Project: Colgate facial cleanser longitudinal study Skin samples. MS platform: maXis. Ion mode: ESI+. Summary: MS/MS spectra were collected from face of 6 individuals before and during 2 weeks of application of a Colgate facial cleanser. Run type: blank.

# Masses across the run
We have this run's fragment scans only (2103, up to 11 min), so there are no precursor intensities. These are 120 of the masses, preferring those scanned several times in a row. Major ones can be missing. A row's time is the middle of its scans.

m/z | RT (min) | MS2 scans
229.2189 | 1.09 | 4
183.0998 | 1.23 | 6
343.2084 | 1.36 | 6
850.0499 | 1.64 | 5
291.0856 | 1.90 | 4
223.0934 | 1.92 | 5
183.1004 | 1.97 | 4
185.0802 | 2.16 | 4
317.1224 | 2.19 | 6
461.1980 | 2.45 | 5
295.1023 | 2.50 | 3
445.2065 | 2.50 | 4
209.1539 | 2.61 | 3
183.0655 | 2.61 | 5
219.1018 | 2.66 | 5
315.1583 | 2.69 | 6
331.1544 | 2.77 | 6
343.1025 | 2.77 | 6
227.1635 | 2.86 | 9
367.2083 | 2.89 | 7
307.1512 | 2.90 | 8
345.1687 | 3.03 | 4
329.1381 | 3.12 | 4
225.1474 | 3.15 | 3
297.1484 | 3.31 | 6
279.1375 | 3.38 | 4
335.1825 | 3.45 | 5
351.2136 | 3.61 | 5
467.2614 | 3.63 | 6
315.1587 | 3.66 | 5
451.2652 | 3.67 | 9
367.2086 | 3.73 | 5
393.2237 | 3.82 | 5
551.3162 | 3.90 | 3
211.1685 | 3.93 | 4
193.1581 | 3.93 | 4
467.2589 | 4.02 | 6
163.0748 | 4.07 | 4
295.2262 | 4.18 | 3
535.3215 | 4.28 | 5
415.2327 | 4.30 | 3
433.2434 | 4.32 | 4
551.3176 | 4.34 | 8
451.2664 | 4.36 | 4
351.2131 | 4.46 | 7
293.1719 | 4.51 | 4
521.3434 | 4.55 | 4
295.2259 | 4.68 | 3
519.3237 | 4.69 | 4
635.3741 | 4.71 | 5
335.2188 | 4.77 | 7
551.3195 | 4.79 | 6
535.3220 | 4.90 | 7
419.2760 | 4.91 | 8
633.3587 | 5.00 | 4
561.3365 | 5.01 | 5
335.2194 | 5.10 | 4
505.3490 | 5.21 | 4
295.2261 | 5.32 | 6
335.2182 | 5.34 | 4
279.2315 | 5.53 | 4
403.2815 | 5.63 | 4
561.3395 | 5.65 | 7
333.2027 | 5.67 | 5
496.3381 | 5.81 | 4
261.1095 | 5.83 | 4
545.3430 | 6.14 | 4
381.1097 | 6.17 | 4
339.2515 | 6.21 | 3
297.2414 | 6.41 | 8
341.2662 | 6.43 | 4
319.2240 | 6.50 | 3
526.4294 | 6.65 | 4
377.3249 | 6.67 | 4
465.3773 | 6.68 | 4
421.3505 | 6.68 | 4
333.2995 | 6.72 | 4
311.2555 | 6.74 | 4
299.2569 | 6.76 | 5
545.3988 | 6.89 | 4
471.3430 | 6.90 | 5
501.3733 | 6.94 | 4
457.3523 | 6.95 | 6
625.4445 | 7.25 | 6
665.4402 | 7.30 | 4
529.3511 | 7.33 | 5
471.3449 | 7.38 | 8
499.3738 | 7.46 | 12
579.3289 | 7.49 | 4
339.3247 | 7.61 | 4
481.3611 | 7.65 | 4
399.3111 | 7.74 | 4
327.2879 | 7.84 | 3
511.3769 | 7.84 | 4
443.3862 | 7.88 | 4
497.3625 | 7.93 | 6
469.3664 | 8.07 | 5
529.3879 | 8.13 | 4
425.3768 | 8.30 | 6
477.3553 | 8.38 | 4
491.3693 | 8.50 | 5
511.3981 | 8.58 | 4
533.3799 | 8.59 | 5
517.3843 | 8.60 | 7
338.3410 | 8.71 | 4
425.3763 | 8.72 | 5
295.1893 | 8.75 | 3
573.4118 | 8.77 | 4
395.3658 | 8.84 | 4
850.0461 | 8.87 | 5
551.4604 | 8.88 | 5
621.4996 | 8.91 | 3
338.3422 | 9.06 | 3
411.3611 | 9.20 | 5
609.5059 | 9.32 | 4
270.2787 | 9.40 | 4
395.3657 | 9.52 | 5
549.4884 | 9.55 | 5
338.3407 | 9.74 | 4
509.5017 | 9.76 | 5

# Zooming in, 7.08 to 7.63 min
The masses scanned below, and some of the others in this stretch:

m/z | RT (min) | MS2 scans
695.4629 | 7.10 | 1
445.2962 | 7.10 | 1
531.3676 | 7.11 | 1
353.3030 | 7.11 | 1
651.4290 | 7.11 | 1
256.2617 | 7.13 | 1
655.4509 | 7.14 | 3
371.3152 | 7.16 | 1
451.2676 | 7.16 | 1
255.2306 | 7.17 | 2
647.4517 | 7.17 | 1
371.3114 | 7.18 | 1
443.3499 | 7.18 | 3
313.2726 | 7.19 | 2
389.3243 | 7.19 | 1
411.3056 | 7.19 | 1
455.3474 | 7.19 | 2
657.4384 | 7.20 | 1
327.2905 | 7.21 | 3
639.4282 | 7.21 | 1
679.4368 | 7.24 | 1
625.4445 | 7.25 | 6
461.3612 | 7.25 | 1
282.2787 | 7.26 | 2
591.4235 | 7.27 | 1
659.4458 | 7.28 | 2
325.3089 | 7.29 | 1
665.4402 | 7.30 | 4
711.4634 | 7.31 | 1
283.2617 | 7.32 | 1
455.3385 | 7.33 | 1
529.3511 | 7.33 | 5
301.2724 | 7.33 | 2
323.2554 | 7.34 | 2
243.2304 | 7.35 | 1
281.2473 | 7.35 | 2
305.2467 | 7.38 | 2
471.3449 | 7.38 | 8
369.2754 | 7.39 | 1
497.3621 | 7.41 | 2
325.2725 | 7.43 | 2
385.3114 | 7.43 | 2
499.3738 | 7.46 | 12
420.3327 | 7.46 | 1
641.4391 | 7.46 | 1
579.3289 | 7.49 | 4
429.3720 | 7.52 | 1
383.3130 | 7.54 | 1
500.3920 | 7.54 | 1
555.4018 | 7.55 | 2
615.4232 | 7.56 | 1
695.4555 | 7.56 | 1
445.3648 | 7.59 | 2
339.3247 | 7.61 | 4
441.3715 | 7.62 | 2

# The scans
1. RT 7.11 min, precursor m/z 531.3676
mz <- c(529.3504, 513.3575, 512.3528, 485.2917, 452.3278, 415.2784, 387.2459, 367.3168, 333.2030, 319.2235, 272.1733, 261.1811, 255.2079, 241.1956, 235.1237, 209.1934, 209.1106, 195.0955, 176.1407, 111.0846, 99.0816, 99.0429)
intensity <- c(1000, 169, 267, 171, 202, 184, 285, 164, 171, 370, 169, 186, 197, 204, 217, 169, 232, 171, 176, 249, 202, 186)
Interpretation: Precursor loses H2O to 513.3575. Fragments with one fitting formula: 99.0816 C6H11O+.

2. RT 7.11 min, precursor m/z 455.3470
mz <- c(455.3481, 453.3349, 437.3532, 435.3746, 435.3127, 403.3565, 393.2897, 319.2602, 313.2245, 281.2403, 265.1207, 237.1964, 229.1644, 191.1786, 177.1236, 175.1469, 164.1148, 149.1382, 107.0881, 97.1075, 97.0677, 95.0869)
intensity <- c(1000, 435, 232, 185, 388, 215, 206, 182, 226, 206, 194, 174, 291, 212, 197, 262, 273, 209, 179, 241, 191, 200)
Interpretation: Best ion formula, uncertain: C30H47O3+. A better scan would help confirm this. Much of the strong signal is not assigned to this ion.

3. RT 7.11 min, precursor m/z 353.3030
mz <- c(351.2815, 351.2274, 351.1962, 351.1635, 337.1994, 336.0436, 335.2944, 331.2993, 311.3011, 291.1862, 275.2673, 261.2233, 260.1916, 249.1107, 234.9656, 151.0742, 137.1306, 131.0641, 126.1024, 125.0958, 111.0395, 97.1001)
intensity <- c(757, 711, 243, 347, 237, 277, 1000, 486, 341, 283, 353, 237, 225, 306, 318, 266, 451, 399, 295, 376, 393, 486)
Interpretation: Precursor loses H2O to 335.2944. Fragments with one fitting formula: 97.1001 C7H13+.

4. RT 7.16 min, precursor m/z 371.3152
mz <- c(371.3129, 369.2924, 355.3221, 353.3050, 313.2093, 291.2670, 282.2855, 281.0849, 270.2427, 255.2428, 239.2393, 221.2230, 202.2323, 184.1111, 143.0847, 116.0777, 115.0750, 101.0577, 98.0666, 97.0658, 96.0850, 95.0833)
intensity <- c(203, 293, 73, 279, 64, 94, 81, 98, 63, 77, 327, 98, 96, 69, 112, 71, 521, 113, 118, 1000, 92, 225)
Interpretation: The ion is C22H43O4+.
Assigned peaks: 97.0658: C6H9O+; 115.0750: C6H11O2+; 143.0847: C11H11+; 291.2670: C20H35O+; 353.3050: C22H41O3+ (loss of H2O); 371.3129: C22H43O4+ (precursor)

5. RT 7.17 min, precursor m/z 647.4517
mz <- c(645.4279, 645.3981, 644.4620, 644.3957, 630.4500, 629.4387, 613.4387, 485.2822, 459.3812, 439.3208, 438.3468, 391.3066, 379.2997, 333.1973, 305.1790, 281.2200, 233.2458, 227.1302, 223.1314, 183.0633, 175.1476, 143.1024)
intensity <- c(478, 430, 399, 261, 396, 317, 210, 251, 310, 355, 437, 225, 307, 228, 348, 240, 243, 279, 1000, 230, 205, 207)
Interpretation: Precursor loses H2O to 629.4387.

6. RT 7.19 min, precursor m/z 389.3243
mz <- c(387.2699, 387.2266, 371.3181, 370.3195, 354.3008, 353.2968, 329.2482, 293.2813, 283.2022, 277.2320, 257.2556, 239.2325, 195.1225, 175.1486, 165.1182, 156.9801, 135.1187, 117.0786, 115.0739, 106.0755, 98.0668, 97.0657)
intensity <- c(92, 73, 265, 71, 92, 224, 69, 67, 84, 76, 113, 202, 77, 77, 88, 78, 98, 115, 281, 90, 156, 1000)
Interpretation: Best ion formula, uncertain: C22H45O5+. This ion alone may not settle the call.
Assigned peaks: 97.0657: C6H9O+; 115.0739: C6H11O2+; 175.1486: C13H19+; 195.1225: C8H19O5+; 293.2813: C20H37O+

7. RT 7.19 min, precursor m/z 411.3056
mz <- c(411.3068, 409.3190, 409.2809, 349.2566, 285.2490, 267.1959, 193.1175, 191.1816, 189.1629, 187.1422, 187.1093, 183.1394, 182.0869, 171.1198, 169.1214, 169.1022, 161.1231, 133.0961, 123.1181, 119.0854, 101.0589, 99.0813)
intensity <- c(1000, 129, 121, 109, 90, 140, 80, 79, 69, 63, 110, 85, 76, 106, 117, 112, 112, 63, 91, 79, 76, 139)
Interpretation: Best ion formula, uncertain: C22H44NaO5+. This ion alone may not settle the call.

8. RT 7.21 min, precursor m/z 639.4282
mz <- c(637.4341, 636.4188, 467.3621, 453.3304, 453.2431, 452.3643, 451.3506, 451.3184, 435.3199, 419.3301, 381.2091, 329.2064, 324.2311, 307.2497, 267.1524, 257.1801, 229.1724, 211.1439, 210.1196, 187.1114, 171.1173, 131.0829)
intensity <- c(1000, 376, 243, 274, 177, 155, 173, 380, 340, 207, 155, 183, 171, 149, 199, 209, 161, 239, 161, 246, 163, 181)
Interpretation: Fragments with one fitting formula: 171.1173 C13H15+.

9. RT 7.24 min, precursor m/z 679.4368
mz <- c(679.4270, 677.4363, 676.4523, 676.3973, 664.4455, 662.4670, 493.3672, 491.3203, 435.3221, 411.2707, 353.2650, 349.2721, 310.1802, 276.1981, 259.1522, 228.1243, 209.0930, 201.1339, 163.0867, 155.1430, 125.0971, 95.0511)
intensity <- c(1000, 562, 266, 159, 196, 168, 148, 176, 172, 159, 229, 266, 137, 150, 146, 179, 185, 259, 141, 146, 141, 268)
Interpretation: Fragments with one fitting formula: 125.0971 C8H13O+.

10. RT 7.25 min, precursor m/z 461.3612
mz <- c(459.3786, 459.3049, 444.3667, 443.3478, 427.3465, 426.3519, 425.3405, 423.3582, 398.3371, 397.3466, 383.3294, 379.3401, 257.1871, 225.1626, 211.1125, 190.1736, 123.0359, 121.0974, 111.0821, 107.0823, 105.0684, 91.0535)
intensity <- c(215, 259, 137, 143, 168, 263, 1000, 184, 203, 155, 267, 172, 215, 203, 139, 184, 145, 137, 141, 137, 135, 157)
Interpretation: The ion is C29H49O4+.

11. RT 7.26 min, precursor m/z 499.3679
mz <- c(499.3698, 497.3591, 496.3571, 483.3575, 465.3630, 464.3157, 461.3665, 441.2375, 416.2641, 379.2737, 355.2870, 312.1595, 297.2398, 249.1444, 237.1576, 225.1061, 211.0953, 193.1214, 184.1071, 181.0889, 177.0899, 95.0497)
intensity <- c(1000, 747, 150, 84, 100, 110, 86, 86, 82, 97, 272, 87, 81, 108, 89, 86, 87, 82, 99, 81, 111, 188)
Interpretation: Fragments with one fitting formula: 95.0497 C6H7O+.

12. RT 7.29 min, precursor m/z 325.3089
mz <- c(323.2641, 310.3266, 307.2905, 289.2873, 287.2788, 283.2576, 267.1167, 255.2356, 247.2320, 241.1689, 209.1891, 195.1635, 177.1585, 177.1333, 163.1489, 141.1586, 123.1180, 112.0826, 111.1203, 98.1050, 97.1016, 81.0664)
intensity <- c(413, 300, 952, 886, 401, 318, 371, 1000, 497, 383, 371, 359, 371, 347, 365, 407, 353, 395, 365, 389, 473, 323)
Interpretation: Best ion formula, uncertain: C21H41O2+. Much of the strong signal is not assigned to this ion.

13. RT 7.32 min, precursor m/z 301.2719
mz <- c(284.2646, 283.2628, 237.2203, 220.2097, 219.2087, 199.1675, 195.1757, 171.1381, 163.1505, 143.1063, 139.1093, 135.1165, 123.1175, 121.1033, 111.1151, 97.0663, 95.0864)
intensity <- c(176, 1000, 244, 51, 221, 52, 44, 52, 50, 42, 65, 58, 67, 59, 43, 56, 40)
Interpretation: Likely formula C18H36O3 ([M+H]+, ion C18H37O3+). Likely class: Fatty Acyls.
Assigned peaks: 95.0864: C7H11+; 123.1175: C9H15+; 135.1165: C10H15+; 143.1063: C8H15O2+; 171.1381: C10H19O2+; 199.1675: C12H23O2+; 219.2087: C16H27+; 237.2203: C16H29O+; 283.2628: C18H35O2+ (loss of H2O)
Candidates for C18H36O3 [M+H]+, with the chance of each: ethyl 16-hydroxyhexadecanoate, CCOC(=O)CCCCCCCCCCCCCCCO (6%); ethyl 3-hydroxyhexadecanoate, CCCCCCCCCCCCCC(O)CC(=O)OCC (5%); other (89%)

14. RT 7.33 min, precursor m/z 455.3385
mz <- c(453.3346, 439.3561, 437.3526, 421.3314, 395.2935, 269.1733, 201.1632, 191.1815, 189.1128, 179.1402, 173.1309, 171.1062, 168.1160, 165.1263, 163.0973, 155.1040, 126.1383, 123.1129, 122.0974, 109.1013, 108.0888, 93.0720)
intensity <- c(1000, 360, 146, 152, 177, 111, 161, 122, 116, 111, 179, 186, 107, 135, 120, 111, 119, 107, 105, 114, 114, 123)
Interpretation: Fragments with one fitting formula: 122.0974 C8H12N+, 109.1013 C8H13+.

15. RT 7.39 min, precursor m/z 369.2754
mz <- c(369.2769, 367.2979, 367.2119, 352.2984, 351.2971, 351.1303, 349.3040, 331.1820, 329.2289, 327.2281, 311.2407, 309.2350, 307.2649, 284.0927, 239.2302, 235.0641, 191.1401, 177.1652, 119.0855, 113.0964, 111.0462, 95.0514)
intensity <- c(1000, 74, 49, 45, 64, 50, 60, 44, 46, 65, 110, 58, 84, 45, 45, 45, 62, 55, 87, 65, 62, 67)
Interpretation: Precursor loses C3H6 to 327.2281. Fragments with one fitting formula: 119.0855 C9H11+.

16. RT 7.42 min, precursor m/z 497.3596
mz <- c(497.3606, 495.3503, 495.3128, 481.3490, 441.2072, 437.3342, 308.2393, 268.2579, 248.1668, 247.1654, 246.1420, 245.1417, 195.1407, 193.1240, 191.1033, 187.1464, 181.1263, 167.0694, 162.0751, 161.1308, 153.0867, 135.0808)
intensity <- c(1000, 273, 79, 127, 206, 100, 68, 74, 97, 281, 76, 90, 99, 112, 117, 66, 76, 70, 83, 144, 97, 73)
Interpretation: Best ion formula, uncertain: C30H50NaO4+.

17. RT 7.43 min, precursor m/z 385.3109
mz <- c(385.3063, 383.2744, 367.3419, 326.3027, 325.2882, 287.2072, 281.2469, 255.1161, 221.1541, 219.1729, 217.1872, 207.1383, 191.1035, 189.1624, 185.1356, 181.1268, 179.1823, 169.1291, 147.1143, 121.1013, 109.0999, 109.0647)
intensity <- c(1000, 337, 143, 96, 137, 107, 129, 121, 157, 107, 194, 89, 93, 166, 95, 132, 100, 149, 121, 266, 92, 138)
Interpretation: Precursor loses C2H4O2 to 325.2882. Fragments with one fitting formula: 121.1013 C9H13+.

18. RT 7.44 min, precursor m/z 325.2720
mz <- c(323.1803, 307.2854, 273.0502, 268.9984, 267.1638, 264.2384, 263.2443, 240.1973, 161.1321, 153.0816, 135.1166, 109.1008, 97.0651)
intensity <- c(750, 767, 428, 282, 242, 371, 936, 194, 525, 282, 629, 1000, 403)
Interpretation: Fragments with one fitting formula: 135.1166 C10H15+, 109.1008 C8H13+.

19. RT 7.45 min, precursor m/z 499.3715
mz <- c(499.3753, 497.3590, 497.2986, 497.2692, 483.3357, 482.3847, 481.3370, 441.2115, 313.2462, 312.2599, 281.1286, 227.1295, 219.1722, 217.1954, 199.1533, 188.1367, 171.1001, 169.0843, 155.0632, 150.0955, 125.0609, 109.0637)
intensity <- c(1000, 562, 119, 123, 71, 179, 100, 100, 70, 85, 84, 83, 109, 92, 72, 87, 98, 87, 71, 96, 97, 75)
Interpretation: Best ion formula, uncertain: C30H52NaO4+. A better scan would help confirm this.

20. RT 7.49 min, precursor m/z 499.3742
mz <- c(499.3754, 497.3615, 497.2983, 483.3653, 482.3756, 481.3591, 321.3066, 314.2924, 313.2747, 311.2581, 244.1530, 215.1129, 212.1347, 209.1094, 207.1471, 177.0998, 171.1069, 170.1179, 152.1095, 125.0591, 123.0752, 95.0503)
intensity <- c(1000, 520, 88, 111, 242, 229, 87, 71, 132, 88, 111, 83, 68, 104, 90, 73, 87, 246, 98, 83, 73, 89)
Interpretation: Best ion formula, uncertain: C32H51O4+. A better scan would help confirm this.

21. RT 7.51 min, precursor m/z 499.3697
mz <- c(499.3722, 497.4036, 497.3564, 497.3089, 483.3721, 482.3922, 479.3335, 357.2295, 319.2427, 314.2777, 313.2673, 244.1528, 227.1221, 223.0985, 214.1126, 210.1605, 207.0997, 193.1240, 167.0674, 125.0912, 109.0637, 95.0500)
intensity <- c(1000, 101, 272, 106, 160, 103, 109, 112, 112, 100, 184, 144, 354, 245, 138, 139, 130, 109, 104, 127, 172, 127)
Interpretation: Fragments with one fitting formula: 95.0500 C6H7O+.

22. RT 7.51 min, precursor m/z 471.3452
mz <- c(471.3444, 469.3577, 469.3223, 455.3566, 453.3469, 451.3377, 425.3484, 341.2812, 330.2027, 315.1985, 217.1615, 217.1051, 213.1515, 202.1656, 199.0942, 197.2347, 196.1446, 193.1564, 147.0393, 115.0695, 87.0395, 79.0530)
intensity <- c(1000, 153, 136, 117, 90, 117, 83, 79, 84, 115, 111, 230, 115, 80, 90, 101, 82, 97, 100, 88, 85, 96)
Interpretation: Best ion formula, uncertain: C30H47O4+. A better scan would help confirm this.

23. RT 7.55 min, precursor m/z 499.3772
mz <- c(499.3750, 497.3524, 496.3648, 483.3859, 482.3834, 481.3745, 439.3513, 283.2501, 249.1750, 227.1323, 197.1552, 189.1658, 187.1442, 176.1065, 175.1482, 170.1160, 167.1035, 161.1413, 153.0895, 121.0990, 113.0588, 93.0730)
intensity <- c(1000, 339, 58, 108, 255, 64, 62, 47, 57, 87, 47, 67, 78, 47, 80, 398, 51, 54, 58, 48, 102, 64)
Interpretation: Best ion formula, uncertain: C32H51O4+. A better scan would help confirm this.

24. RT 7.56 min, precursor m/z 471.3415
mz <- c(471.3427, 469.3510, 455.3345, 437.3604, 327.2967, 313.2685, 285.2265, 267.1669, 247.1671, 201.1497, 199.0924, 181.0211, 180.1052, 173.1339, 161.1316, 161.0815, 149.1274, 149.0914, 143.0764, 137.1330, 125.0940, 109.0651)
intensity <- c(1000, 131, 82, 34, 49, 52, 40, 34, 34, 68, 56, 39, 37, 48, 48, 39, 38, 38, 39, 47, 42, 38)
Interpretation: Fragments with one fitting formula: 149.1274 C6H17N2O2+, 149.0914 C5H13N2O3+, 137.1330 C10H17+.

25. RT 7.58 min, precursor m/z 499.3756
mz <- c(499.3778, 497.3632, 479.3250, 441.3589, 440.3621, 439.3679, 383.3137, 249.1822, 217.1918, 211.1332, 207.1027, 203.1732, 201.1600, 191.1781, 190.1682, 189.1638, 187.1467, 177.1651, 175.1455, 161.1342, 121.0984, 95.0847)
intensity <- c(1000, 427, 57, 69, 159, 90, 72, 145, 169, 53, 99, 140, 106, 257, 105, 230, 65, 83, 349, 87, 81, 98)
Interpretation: Best ion formula, uncertain: C32H51O4+.

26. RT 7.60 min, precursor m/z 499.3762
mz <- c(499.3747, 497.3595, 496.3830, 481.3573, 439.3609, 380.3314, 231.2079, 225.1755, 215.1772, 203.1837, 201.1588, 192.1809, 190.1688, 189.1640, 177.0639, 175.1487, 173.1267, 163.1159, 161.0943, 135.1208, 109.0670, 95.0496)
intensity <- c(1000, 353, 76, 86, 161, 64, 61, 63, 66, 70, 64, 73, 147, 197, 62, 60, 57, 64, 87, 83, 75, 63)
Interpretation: Best ion formula, uncertain: C32H51O4+.

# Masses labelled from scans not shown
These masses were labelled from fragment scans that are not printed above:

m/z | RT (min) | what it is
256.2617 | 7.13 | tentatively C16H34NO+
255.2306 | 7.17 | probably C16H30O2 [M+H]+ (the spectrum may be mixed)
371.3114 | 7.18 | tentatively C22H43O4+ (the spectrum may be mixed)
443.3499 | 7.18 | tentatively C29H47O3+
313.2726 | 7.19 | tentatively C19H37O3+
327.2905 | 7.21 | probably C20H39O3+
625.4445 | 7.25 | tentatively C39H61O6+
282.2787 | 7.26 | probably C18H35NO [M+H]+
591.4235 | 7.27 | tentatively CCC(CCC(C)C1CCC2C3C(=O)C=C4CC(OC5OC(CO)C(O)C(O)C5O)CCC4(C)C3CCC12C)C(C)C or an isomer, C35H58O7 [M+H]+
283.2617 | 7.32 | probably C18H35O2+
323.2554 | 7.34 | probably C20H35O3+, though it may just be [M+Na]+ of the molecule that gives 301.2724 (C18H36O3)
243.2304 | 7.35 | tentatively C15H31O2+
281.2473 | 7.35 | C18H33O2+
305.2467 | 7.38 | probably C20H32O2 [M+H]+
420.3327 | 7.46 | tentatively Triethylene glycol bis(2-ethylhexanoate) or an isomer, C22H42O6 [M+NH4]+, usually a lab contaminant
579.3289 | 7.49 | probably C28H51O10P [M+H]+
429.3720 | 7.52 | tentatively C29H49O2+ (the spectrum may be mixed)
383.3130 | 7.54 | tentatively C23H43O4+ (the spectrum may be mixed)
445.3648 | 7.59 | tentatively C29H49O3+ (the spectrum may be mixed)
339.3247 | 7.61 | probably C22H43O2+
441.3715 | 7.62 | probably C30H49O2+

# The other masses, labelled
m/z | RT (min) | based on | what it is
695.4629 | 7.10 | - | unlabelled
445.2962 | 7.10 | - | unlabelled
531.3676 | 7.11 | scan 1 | unlabelled
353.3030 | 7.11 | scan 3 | unlabelled
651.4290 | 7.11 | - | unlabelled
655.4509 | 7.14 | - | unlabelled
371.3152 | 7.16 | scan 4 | C22H43O4+
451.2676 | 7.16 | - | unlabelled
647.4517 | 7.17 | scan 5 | unlabelled
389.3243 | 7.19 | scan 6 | tentatively C22H45O5+
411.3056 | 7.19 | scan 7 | tentatively C22H44NaO5+
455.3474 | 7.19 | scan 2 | tentatively C30H47O3+ (the spectrum may be mixed)
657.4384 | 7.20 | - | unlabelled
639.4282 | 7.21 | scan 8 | unlabelled
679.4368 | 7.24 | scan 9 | unlabelled
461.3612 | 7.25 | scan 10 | probably C29H49O4+
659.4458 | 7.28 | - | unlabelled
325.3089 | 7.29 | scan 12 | tentatively C21H41O2+ (the spectrum may be mixed)
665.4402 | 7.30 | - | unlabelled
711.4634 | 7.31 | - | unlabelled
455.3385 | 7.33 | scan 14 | unlabelled
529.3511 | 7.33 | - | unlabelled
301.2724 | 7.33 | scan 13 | probably C18H36O3 [M+H]+
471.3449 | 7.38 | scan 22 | tentatively C30H47O4+
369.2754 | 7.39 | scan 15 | unlabelled
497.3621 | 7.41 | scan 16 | tentatively C30H50NaO4+
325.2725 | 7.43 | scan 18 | unlabelled
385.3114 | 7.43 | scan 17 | unlabelled
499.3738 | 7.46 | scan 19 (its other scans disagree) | tentatively C30H52NaO4+
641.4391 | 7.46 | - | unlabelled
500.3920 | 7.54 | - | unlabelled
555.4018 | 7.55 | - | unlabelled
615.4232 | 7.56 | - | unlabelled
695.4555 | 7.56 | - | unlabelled